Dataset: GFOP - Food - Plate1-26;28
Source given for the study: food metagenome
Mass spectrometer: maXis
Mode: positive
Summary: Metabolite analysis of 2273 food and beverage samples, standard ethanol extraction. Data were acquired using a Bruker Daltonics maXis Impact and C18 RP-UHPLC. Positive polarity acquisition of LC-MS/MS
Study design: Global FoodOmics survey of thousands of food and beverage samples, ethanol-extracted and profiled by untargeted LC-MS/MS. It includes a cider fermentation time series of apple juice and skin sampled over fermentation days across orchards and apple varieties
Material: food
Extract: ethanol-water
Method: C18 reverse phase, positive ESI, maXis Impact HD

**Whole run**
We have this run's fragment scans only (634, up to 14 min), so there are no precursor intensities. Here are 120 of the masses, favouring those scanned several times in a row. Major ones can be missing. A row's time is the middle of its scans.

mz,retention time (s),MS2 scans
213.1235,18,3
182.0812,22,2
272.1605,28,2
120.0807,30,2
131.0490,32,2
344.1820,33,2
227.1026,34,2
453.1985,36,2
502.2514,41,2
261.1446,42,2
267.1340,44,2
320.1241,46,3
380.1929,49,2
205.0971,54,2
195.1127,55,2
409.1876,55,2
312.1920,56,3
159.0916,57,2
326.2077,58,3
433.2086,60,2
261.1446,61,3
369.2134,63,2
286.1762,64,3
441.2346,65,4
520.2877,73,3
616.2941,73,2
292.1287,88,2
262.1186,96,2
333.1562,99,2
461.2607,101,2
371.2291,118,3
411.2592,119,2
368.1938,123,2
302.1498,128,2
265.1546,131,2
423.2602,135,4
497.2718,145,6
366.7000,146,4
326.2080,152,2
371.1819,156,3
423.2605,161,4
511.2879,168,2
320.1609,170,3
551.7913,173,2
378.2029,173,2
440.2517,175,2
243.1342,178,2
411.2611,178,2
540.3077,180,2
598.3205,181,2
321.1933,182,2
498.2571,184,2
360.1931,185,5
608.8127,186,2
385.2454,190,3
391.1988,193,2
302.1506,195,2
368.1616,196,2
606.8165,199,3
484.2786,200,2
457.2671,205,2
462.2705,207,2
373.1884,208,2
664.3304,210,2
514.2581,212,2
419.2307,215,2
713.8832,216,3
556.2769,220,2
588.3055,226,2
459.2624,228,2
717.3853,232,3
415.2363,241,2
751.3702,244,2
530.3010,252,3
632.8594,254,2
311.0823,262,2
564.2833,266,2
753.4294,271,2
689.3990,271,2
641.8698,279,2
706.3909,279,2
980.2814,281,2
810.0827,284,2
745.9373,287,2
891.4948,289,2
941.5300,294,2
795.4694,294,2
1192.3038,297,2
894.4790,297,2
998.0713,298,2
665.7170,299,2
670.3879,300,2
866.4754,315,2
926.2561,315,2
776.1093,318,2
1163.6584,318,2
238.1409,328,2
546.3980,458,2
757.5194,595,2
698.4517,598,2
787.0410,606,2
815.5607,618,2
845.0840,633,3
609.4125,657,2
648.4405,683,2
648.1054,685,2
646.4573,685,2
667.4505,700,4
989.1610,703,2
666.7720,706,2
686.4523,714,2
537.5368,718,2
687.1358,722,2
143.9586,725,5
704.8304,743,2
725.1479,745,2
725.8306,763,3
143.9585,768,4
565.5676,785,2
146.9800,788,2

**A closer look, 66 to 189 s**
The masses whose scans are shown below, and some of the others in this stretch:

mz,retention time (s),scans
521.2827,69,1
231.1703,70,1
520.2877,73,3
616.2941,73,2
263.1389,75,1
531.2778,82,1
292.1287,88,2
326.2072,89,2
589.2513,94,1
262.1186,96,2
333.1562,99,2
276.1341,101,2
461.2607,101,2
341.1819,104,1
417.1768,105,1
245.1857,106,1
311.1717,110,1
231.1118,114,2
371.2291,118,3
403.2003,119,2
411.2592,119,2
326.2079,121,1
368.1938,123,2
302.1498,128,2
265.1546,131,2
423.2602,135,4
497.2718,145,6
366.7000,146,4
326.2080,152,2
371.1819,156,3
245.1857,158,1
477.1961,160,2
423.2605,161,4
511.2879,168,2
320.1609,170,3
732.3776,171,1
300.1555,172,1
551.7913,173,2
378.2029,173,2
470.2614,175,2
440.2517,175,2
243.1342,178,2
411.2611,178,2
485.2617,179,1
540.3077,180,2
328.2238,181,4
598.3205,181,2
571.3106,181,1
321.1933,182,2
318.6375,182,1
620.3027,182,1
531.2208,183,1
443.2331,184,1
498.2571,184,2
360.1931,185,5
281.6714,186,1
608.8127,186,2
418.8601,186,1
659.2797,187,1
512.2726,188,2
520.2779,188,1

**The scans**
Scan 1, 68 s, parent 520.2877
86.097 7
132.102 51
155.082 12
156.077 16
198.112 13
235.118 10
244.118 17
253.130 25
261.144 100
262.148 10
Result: The ion is C24H38N7O6+. Confidence 0.96. Likely class: Polypeptides. This scan alone may not settle the call.
Peaks: 86.097 = C5H12N+; 132.102 = C6H14NO2+; 155.082 = C7H11N2O2+; 156.077 = C6H10N3O2+; 198.112 = C10H16NO3+; 253.130 = C11H17N4O3+

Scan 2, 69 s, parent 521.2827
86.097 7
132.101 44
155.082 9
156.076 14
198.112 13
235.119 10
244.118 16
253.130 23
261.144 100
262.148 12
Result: The ion is C22H41N4O10+. Confidence 0.99. Likely class: Carboxylic acids and derivatives.
Peaks: 86.097 = C5H12N+; 132.101 = C6H14NO2+; 155.082 = C7H11N2O2+; 156.076 = C6H10N3O2+; 198.112 = C10H16NO3+; 244.118 = C11H18NO5+; 261.144 = C11H21N2O5+

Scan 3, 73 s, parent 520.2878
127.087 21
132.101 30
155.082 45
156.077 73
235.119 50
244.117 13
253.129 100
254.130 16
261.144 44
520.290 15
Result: Ion C24H38N7O6+, likely [M+H]+ of C24H37N7O6; structure open. Confidence 0.93. Likely class: Polypeptides.
Ranked candidates for C24H37N7O6 [M+H]+: 7% CCC(C)C(NC(=O)C1CCCN1C(=O)CN)C(=O)N1CCCC1C(=O)NC(Cc1cnc[nH]1)C(=O)O (in silico); 7% CCC(C)C(NC(=O)CNC(=O)C1CCCN1)C(=O)N1CCCC1C(=O)NC(Cc1cnc[nH]1)C(=O)O (in silico); 3% CC(C)CC(NC(=O)C1CCCN1C(=O)CN)C(=O)N1CCCC1C(=O)NC(Cc1cnc[nH]1)C(=O)O (in silico); 83% something else
Peaks: 127.087 = C6H11N2O+; 155.082 = C7H11N2O2+; 156.077 = C6H10N3O2+; 253.129 = C11H17N4O3+; 520.290 = C24H38N7O6+ precursor

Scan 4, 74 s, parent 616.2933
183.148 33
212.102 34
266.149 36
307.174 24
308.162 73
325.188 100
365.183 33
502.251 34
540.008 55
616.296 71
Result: Ion C25H42N7O11+, likely [M+H]+ of C25H41N7O11; structure open. Confidence 0.88. Likely class: Polypeptides.
Ranked candidates for C25H41N7O11 [M+H]+: 8% CCC(C)C(NC(=O)C1CCCN1C(=O)C(N)CC(N)=O)C(=O)NCC(=O)NC(C(=O)NC(CC(=O)O)C(=O)O)C(C)O (in silico); 6% CC(C)CC(NC(=O)C1CCCN1C(=O)C(N)CC(N)=O)C(=O)NCC(=O)NC(CO)C(=O)NC(CCC(=O)O)C(=O)O (in silico); 86% something else
Peaks: 212.102 = C9H14N3O3+; 616.296 = C25H42N7O11+ precursor

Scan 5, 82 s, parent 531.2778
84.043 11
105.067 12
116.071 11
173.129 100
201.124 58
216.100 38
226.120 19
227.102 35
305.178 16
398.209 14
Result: Small ions: 116.071 C5H10NO2+.

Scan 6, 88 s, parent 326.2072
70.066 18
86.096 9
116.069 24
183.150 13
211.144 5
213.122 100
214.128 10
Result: Tentatively Ile-Pro-Pro, CCC(C)C(N)C(=O)N1CCCC1C(=O)N1CCCC1C(=O)O or a related isomer (C16H27N3O4, [M+H]+). Confidence 0.52. Likely class: Polypeptides.
Ranked candidates for C16H27N3O4 [M+H]+: 34% Ile-Pro-Pro, CCC(C)C(N)C(=O)N1CCCC1C(=O)N1CCCC1C(=O)O; 30% Leu-Pro-Pro, CC(C)CC(N)C(=O)N1CCCC1C(=O)N1CCCC1C(=O)O; 36% something else
Peaks: 70.066 = C4H8N+; 86.096 = C5H12N+; 116.069 = C5H10NO2+; 183.150 = C10H19N2O+; 211.144 = C11H19N2O2+; 213.122 = C10H17N2O3+

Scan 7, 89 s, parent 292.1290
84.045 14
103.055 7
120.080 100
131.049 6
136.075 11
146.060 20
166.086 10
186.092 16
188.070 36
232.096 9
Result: The ion is C14H18N3O4+. Confidence 0.97. Likely class: Carboxylic acids and derivatives. This scan alone may not settle the call.
Peaks: 84.045 = C4H6NO+; 103.055 = C8H7+; 120.080 = C8H10N+; 131.049 = C9H7O+; 136.075 = C8H10NO+; 146.060 = C9H8NO+; 166.086 = C9H12NO2+; 186.092 = C12H12NO+; 188.070 = C11H10NO2+; 232.096 = C13H14NO3+ (loss of CH4N2O)

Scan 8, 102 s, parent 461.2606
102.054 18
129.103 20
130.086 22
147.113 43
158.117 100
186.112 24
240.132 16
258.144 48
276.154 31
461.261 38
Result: Ion C20H37N4O8+, likely [M+H]+ of C20H36N4O8; structure open. Confidence 0.98. Likely class: Polypeptides.
Ranked candidates for C20H36N4O8 [M+H]+: 7% CCC(C)C(NC(=O)C(C)O)C(=O)NC(CCC(=O)O)C(=O)NC(CCCCN)C(=O)O (in silico); 5% CC(C)CC(NC(=O)C(C)O)C(=O)NC(CCC(=O)O)C(=O)NC(CCCCN)C(=O)O (in silico); 88% something else
Peaks: 102.054 = C4H8NO2+; 129.103 = C6H13N2O+; 130.086 = C6H12NO2+; 147.113 = C6H15N2O2+; 158.117 = C8H16NO2+; 186.112 = C9H16NO3+; 240.132 = C11H18N3O3+; 258.144 = C11H20N3O4+; 276.154 = C11H22N3O5+; 461.261 = C20H37N4O8+ precursor

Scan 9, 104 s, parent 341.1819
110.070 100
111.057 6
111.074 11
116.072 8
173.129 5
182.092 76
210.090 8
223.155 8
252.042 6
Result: Ion C15H25N4O5+, likely [M+H]+ of C15H24N4O5; structure open. Confidence 0.97.
Ranked candidates for C15H24N4O5 [M+H]+: 9% CC(C)CC(NC(=O)C(Cc1cnc[nH]1)NC(=O)C(C)O)C(=O)O (in silico); 3% CCC(C)C(NC(=O)C(Cc1cnc[nH]1)NC(=O)C(C)O)C(=O)O (in silico); 88% something else
Peaks: 110.070 = C5H8N3+; 111.057 = C5H7N2O+; 116.072 = C5H10NO2+; 173.129 = C8H17N2O2+; 182.092 = C8H12N3O2+; 210.090 = C14H12NO+

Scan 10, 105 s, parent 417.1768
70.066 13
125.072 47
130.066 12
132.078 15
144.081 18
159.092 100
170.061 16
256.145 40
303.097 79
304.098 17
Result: [M+H]+ of C20H24N4O6; probably O=C(O)CC(NC(=O)C(Cc1c[nH]c2ccccc12)NC(=O)C1CCCN1)C(=O)O or a near isomer. Confidence 0.75.
Peaks: 70.066 = C4H8N+; 125.072 = C6H9N2O+; 130.066 = C9H8N+; 144.081 = C10H10N+; 159.092 = C10H11N2+; 170.061 = C11H8NO+; 256.145 = C15H18N3O+; 303.097 = C15H15N2O5+

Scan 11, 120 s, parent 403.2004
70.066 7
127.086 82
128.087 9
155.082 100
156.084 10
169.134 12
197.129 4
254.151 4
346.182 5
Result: Ion C17H31N4O5S+, likely [M+H]+ of C17H30N4O5S; structure open. Confidence 0.99. Likely class: Polypeptides.
Ranked candidates for C17H30N4O5S [M+H]+: 20% CSCCC(NC(=O)C(NC(=O)C1CCCN1C(=O)CN)C(C)C)C(=O)O (in silico); 80% something else
Peaks: 70.066 = C4H8N+; 127.086 = C6H11N2O+; 155.082 = C7H11N2O2+; 169.134 = C9H17N2O+; 197.129 = C10H17N2O2+; 346.182 = C15H28N3O4S+ (loss of C2H3NO)

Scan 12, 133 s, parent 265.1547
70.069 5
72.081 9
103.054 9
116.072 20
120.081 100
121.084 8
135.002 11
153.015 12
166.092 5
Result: Ion C14H21N2O3+, likely [M+H]+ of C14H20N2O3; structure open. Confidence 0.95. Likely class: Carboxylic acids and derivatives.
Ranked candidates for C14H20N2O3 [M+H]+: 11% Phenylalanylvaline, CC(C)C(NC(=O)C(N)Cc1ccccc1)C(=O)O; 4% Valylphenylalanine, CC(C)C(N)C(=O)NC(Cc1ccccc1)C(=O)O; 85% something else
Peaks: 72.081 = C4H10N+; 103.054 = C8H7+; 116.072 = C5H10NO2+; 120.081 = C8H10N+

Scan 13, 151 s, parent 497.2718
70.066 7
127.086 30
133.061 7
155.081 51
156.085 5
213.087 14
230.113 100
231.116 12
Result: Tentatively CCC(C)C(NC(=O)C1CCCN1C(=O)CN)C(=O)N1CCCC1C(=O)NC(CC(N)=O)C(=O)O or a related isomer (C22H36N6O7, [M+H]+). Confidence 0.52. Likely class: Polypeptides.
Peaks: 70.066 = C4H8N+; 127.086 = C6H11N2O+; 133.061 = C4H9N2O3+; 155.081 = C7H11N2O2+; 230.113 = C9H16N3O4+

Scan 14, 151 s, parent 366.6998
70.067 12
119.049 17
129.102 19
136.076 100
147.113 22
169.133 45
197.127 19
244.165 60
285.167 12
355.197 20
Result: Small ions: 70.067 C4H8N+.

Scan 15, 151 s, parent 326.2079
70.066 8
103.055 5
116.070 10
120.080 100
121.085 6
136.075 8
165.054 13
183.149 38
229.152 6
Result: Ion formula probably C16H28N3O4+. This spectrum alone may not be enough to confirm it. Confidence 0.61.
Peaks: 70.066 = C4H8N+; 103.055 = C8H7+; 116.070 = C5H10NO2+; 120.080 = C8H10N+; 136.075 = C8H10NO+; 165.054 = C9H9O3+; 183.149 = C10H19N2O+; 229.152 = C11H21N2O3+ (loss of C5H7NO)

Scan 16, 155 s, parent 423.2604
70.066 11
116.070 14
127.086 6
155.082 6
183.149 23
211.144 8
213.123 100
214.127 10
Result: Ion C21H35N4O5+, likely [M+H]+ of C21H34N4O5; structure open. Confidence 0.99. Likely class: Polypeptides.
Ranked candidates for C21H34N4O5 [M+H]+: 8% CCC(C)C(NC(=O)C1CCCN1)C(=O)N1CCCC1C(=O)N1CCCC1C(=O)O (in silico); 4% CC(C)CC(NC(=O)C1CCCN1)C(=O)N1CCCC1C(=O)N1CCCC1C(=O)O (in silico); 88% something else
Peaks: 70.066 = C4H8N+; 116.070 = C5H10NO2+; 127.086 = C6H11N2O+; 155.082 = C7H11N2O2+; 183.149 = C10H19N2O+; 211.144 = C11H19N2O2+; 213.123 = C10H17N2O3+

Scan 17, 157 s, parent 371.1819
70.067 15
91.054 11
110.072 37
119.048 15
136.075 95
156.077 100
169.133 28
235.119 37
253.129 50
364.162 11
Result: Ranked ion formulas (unconfirmed): C17H27N2O7+, score 0.20. Small ions: 70.067 C4H8N+. Commonly read as 70.067 (proline immonium), though other structures fit.

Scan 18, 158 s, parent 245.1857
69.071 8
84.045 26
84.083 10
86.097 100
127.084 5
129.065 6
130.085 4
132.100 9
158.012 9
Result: Tentatively Leucylleucine, CC(C)CC(N)C(=O)NC(CC(C)C)C(=O)O or a related isomer (C12H24N2O3, [M+H]+). Confidence 0.59. Likely class: Carboxylic acids and derivatives. This scan alone may not settle the call.
Ranked candidates for C12H24N2O3 [M+H]+: 10% Leucylleucine, CC(C)CC(N)C(=O)NC(CC(C)C)C(=O)O; 5% Isoleucylisoleucine, CCC(C)C(N)C(=O)NC(C(=O)O)C(C)CC; 5% H-Leu-Ile-OH, CCC(C)C(NC(=O)C(N)CC(C)C)C(=O)O; 3% H-Ile-Leu-OH, CCC(C)C(N)C(=O)NC(CC(C)C)C(=O)O; 77% something else
Peaks: 69.071 = C5H9+; 84.045 = C4H6NO+; 84.083 = C5H10N+; 86.097 = C5H12N+; 129.065 = C5H9N2O2+; 130.085 = C6H12NO2+; 132.100 = C6H14NO2+

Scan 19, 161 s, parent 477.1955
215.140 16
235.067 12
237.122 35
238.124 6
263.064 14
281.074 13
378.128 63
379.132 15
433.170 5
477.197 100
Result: Ion C20H30N4NaO8+, likely [M+Na]+ of C20H30N4O8; structure open. Confidence 0.97. Likely class: Polypeptides.
Ranked candidates for C20H30N4O8 [M+Na]+: 23% CC(C)C(NC(=O)C1CCCN1C(=O)C(CCC(=O)O)NC(=O)C1CCC(=O)N1)C(=O)O (in silico); 77% something else

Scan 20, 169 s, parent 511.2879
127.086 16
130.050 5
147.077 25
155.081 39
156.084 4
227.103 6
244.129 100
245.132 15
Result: The ion is C23H39N6O7+. Confidence 0.91. Likely class: Polypeptides.
Peaks: 127.086 = C6H11N2O+; 130.050 = C5H8NO3+; 147.077 = C5H11N2O3+; 155.081 = C7H11N2O2+; 244.129 = C10H18N3O4+

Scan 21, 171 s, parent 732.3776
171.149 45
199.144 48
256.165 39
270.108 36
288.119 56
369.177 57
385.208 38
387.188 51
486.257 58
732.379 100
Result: Ion C31H54N7O13+, likely [M+H]+ of C31H53N7O13; structure open. Confidence 0.79.
Ranked candidates for C31H53N7O13 [M+H]+: 17% CC(C)C(N)C(=O)NC(C(=O)NCC(=O)NC(CCC(=O)O)C(=O)NC(C(=O)NC(C(=O)NC(CCC(=O)O)C(=O)O)C(C)C)C(C)O)C(C)C (in silico); 83% something else
Peaks: 171.149 = C9H19N2O+; 199.144 = C10H19N2O2+; 256.165 = C12H22N3O3+; 732.379 = C31H54N7O13+ precursor

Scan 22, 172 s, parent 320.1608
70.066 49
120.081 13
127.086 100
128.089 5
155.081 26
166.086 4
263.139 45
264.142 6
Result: [M+H]+ of C16H21N3O4; probably Gly-Pro-Phe, NCC(=O)N1CCCC1C(=O)NC(Cc1ccccc1)C(=O)O or a near isomer. Confidence 0.75. Likely class: Polypeptides.
Peaks: 70.066 = C4H8N+; 120.081 = C8H10N+; 127.086 = C6H11N2O+; 155.081 = C7H11N2O2+; 166.086 = C9H12NO2+; 263.139 = C14H19N2O3+ (loss of C2H3NO)

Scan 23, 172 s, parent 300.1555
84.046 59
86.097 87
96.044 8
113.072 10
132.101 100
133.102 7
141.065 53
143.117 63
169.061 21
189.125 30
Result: Ion C13H22N3O5+, likely [M+H]+ of C13H21N3O5; structure open. Confidence 0.87. Likely class: Carboxylic acids and derivatives.
Ranked candidates for C13H21N3O5 [M+H]+: 15% CC(C)CC(NC(=O)CNC(=O)C1CCC(=O)N1)C(=O)O (in silico); 85% something else
Peaks: 84.046 = C4H6NO+; 86.097 = C5H12N+; 96.044 = C5H6NO+; 113.072 = C5H9N2O+; 132.101 = C6H14NO2+; 141.065 = C6H9N2O2+; 143.117 = C7H15N2O+; 169.061 = C7H9N2O3+; 189.125 = C8H17N2O3+

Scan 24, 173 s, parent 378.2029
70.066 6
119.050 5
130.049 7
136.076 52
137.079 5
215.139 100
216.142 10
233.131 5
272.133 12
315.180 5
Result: Tentatively Tyr-Pro-Val, CC(C)C(NC(=O)C1CCCN1C(=O)C(N)Cc1ccc(O)cc1)C(=O)O or a related isomer (C19H27N3O5, [M+H]+). Confidence 0.63. Likely class: Carboxylic acids and derivatives.
Peaks: 70.066 = C4H8N+; 119.050 = C8H7O+; 130.049 = C5H8NO3+; 136.076 = C8H10NO+; 215.139 = C10H19N2O3+

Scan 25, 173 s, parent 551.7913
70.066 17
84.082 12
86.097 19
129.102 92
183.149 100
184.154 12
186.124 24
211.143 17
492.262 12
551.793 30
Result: Small ions: 86.097 C5H12N+, 84.082 C5H10N+, 70.066 C4H8N+. Commonly read as 86.097 (leucine or isoleucine immonium), 70.066 (proline immonium), though other structures fit.

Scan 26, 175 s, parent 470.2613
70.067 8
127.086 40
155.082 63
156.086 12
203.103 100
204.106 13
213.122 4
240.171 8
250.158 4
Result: Ion formula probably C21H36N5O7+. Another ion of the same compound would help confirm this. Confidence 0.62.
Peaks: 70.067 = C4H8N+; 127.086 = C6H11N2O+; 155.082 = C7H11N2O2+; 203.103 = C8H15N2O4+; 213.122 = C10H17N2O3+; 240.171 = C12H22N3O2+

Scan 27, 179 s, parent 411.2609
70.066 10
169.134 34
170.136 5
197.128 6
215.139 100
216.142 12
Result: Ion C20H35N4O5+, likely [M+H]+ of C20H34N4O5; structure open. Confidence 0.99.
Ranked candidates for C20H34N4O5 [M+H]+: 17% CC(C)C(NC(=O)C1CCCN1C(=O)C(NC(=O)C1CCCN1)C(C)C)C(=O)O (in silico); 4% CC(C)C(NC(=O)C1CCCN1)C(=O)OC(=O)C(NC(=O)C1CCCN1)C(C)C; 79% something else
Peaks: 70.066 = C4H8N+; 169.134 = C9H17N2O+; 197.128 = C10H17N2O2+; 215.139 = C10H19N2O3+

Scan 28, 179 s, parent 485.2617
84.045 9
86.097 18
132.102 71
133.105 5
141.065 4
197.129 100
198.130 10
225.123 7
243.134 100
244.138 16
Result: Ion formula probably C22H37N4O8+. Confidence 0.90. Likely class: Carboxylic acids and derivatives.
Peaks: 84.045 = C4H6NO+; 86.097 = C5H12N+; 132.102 = C6H14NO2+; 141.065 = C6H9N2O2+; 197.129 = C10H17N2O2+; 225.123 = C11H17N2O3+; 243.134 = C11H19N2O4+

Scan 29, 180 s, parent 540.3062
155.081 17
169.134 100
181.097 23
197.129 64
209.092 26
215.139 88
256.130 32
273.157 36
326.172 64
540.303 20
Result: Ion C25H42N5O8+, likely [M+H]+ of C25H41N5O8; structure open. Confidence 0.99.
Ranked candidates for C25H41N5O8 [M+H]+: 10% CC(C)C(NC(=O)C1CCCN1C(=O)C(CCC(=O)O)NC(=O)C(NC(=O)C1CCCN1)C(C)C)C(=O)O (in silico); 90% something else
Peaks: 155.081 = C7H11N2O2+; 169.134 = C9H17N2O+; 181.097 = C9H13N2O2+; 197.129 = C10H17N2O2+; 209.092 = C10H13N2O3+; 215.139 = C10H19N2O3+; 256.130 = C11H18N3O4+; 326.172 = C15H24N3O5+; 540.303 = C25H42N5O8+ precursor

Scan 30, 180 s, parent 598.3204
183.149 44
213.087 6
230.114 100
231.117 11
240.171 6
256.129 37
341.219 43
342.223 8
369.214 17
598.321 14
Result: Ion C26H44N7O9+, likely [M+H]+ of C26H43N7O9; structure open. Confidence 0.97. Likely class: Polypeptides.
Ranked candidates for C26H43N7O9 [M+H]+: 15% CCC(C)C(NC(=O)C1CCCN1C(=O)CNC(=O)C(N)C(C)O)C(=O)N1CCCC1C(=O)NC(CC(N)=O)C(=O)O (in silico); 85% something else
Peaks: 183.149 = C10H19N2O+; 240.171 = C12H22N3O2+; 598.321 = C26H44N7O9+ precursor

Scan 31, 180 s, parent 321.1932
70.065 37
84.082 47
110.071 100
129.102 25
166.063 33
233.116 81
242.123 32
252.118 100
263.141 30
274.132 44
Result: Ion formula probably C16H25N4O3+. This scan alone may not settle the call. Confidence 0.74.
Ranked candidates for C16H24N4O3 [M+H]+: 13% CN=C(N)NCCCCNC(=O)C=Cc1ccc(O)c(OC)c1 (in silico); 87% something else
Peaks: 70.065 = C4H8N+; 84.082 = C5H10N+; 110.071 = C5H8N3+; 129.102 = C6H13N2O+; 233.116 = C14H17O3+ (loss of C2H8N4); 263.141 = C14H19N2O3+ (loss of C2H6N2)

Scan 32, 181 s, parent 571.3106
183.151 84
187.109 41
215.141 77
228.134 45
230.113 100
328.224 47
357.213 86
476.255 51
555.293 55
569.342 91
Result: Ion C25H43N6O9+, likely [M+H]+ of C25H42N6O9; structure open. This scan alone may not settle the call. Confidence 0.81.
Peaks: 183.151 = C10H19N2O+; 228.134 = C10H18N3O3+; 230.113 = C9H16N3O4+

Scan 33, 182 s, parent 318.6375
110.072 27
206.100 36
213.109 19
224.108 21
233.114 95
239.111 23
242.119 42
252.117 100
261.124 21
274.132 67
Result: No annotation.

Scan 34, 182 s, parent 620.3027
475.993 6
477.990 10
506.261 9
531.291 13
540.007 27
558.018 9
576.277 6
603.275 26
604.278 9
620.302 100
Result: Comes out with scan 30, and the two masses fit one molecule, C26H43N7O9, as [M+H]+ there and [M+Na]+ here. That would make the ion C26H43N7NaO9+.

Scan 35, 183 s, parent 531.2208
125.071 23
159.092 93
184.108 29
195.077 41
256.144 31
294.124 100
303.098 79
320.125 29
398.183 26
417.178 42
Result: Ion C24H31N6O8+, likely [M+H]+ of C24H30N6O8; structure open. Confidence 0.98. Likely class: Polypeptides.
Ranked candidates for C24H30N6O8 [M+H]+: 22% NC(=O)CC(N)C(=O)N1CCCC1C(=O)NC(Cc1c[nH]c2ccccc12)C(=O)NC(CC(=O)O)C(=O)O (in silico); 78% something else
Peaks: 125.071 = C6H9N2O+; 159.092 = C10H11N2+; 184.108 = C8H14N3O2+; 195.077 = C9H11N2O3+; 256.144 = C15H18N3O+; 417.178 = C20H25N4O6+

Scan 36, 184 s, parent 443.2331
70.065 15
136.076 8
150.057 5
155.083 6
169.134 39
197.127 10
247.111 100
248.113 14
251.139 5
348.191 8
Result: Ion C20H35N4O5S+, likely [M+H]+ of C20H34N4O5S; structure open. Confidence 0.97. Likely class: Polypeptides.
Ranked candidates for C20H34N4O5S [M+H]+: 21% CSCCC(NC(=O)C1CCCN1C(=O)C(NC(=O)C1CCCN1)C(C)C)C(=O)O (in silico); 79% something else
Peaks: 70.065 = C4H8N+; 136.076 = C8H10NO+; 150.057 = C5H12NO2S+; 155.083 = C7H11N2O2+; 169.134 = C9H17N2O+; 197.127 = C10H17N2O2+

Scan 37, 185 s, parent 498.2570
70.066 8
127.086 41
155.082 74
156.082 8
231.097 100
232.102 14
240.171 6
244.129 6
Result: The ion is C22H36N5O8+. Confidence 0.97. Likely class: Polypeptides.
Peaks: 70.066 = C4H8N+; 127.086 = C6H11N2O+; 155.082 = C7H11N2O2+; 231.097 = C9H15N2O5+; 240.171 = C12H22N3O2+; 244.129 = C10H18N3O4+

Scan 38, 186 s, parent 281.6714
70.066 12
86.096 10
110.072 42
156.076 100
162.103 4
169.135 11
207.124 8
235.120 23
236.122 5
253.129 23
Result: Small ions: 70.066 C4H8N+.

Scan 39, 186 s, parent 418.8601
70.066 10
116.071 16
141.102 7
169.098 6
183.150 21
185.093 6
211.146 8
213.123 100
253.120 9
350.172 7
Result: Small ions: 116.071 C5H10NO2+, 70.066 C4H8N+.

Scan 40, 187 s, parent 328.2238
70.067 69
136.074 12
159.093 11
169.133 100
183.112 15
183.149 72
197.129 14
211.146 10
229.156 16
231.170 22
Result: Ion C16H30N3O4+, likely [M+H]+ of C16H29N3O4; structure open. This scan alone may not settle the call. Confidence 0.81.
Ranked candidates for C16H29N3O4 [M+H]+: 22% Leu-Pro-Val, CC(C)CC(N)C(=O)N1CCCC1C(=O)NC(C(=O)O)C(C)C; 18% Ile-Pro-Val, CCC(C)C(N)C(=O)N1CCCC1C(=O)NC(C(=O)O)C(C)C; 60% something else
Peaks: 70.067 = C4H8N+; 136.074 = C8H10NO+; 159.093 = C10H11N2+; 169.133 = C9H17N2O+; 183.112 = C9H15N2O2+; 183.149 = C10H19N2O+; 197.129 = C10H17N2O2+; 211.146 = C11H19N2O2+; 229.156 = C11H21N2O3+ (loss of C5H9NO); 231.170 = C11H23N2O3+ (loss of C5H7NO)

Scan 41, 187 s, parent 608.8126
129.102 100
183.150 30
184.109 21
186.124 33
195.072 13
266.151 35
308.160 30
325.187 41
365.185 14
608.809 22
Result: Unknown.

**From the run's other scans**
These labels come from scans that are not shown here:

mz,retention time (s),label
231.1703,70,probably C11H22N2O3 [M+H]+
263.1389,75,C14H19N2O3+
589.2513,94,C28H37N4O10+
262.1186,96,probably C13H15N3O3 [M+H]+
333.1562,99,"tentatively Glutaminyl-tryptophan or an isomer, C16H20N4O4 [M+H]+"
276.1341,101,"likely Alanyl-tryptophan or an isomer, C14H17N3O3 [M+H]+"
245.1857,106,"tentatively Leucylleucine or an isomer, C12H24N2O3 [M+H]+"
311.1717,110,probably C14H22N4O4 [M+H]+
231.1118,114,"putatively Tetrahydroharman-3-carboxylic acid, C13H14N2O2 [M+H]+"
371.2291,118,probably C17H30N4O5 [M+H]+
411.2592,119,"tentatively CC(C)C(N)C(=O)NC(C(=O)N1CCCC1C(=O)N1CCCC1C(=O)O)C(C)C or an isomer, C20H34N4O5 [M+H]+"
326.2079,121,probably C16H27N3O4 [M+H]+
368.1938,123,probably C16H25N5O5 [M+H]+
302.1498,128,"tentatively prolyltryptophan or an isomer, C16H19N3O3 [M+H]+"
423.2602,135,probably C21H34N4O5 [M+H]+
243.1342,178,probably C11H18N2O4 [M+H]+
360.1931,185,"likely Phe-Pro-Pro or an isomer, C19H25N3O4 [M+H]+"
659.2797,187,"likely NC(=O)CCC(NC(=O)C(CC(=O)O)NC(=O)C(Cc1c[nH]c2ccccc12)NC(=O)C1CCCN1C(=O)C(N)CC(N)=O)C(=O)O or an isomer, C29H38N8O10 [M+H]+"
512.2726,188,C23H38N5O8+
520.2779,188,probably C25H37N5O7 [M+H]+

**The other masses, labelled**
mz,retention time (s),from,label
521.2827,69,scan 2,C22H41N4O10+
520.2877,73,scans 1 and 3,probably C24H37N7O6 [M+H]+
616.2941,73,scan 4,probably C25H41N7O11 [M+H]+
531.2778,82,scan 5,unknown
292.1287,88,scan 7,probably C14H18N3O4+
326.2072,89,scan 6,"tentatively Ile-Pro-Pro or an isomer, C16H27N3O4 [M+H]+"
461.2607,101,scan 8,probably C20H36N4O8 [M+H]+
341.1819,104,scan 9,probably C15H24N4O5 [M+H]+
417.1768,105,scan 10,"likely O=C(O)CC(NC(=O)C(Cc1c[nH]c2ccccc12)NC(=O)C1CCCN1)C(=O)O or an isomer, C20H24N4O6 [M+H]+"
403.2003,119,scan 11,probably C17H30N4O5S [M+H]+
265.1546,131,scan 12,probably C14H20N2O3 [M+H]+
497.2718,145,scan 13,"tentatively CCC(C)C(NC(=O)C1CCCN1C(=O)CN)C(=O)N1CCCC1C(=O)NC(CC(N)=O)C(=O)O or an isomer, C22H36N6O7 [M+H]+"
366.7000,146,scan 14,unknown
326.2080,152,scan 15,tentatively C16H28N3O4+
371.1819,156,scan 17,unknown
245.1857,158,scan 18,"tentatively Leucylleucine or an isomer, C12H24N2O3 [M+H]+"
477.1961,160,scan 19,probably C20H30N4O8 [M+Na]+
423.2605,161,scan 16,probably C21H34N4O5 [M+H]+
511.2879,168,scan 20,C23H39N6O7+
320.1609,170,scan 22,"likely Gly-Pro-Phe or an isomer, C16H21N3O4 [M+H]+"
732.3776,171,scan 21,probably C31H53N7O13 [M+H]+
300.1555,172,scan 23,probably C13H21N3O5 [M+H]+
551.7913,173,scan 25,unknown
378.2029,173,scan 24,"tentatively Tyr-Pro-Val or an isomer, C19H27N3O5 [M+H]+"
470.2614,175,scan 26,tentatively C21H36N5O7+
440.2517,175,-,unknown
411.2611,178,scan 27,probably C20H34N4O5 [M+H]+
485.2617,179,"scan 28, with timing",probably [2M+H]+ of the molecule that gives 243.1342 (C11H18N2O4)
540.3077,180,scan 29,probably C25H41N5O8 [M+H]+
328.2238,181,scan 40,probably C16H29N3O4 [M+H]+
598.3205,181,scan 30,probably C26H43N7O9 [M+H]+
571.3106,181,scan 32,probably C25H42N6O9 [M+H]+
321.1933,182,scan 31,tentatively C16H25N4O3+
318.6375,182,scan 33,unknown
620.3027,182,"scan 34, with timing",probably [M+Na]+ of the molecule that gives 598.3205 (C26H43N7O9)
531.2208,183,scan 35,probably C24H30N6O8 [M+H]+
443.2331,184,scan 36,probably C20H34N4O5S [M+H]+
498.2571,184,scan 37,C22H36N5O8+
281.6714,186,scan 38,unknown
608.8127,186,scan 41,unknown
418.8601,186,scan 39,unknown

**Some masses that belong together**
- At 178 s, 2 masses probably come from one molecule, C11H18N2O4: 243.1342 [M+H]+ and 485.2617 [2M+H]+.
- At 181 s, 2 masses probably come from one molecule, C26H43N7O9: 598.3205 [M+H]+ and 620.3027 [M+Na]+.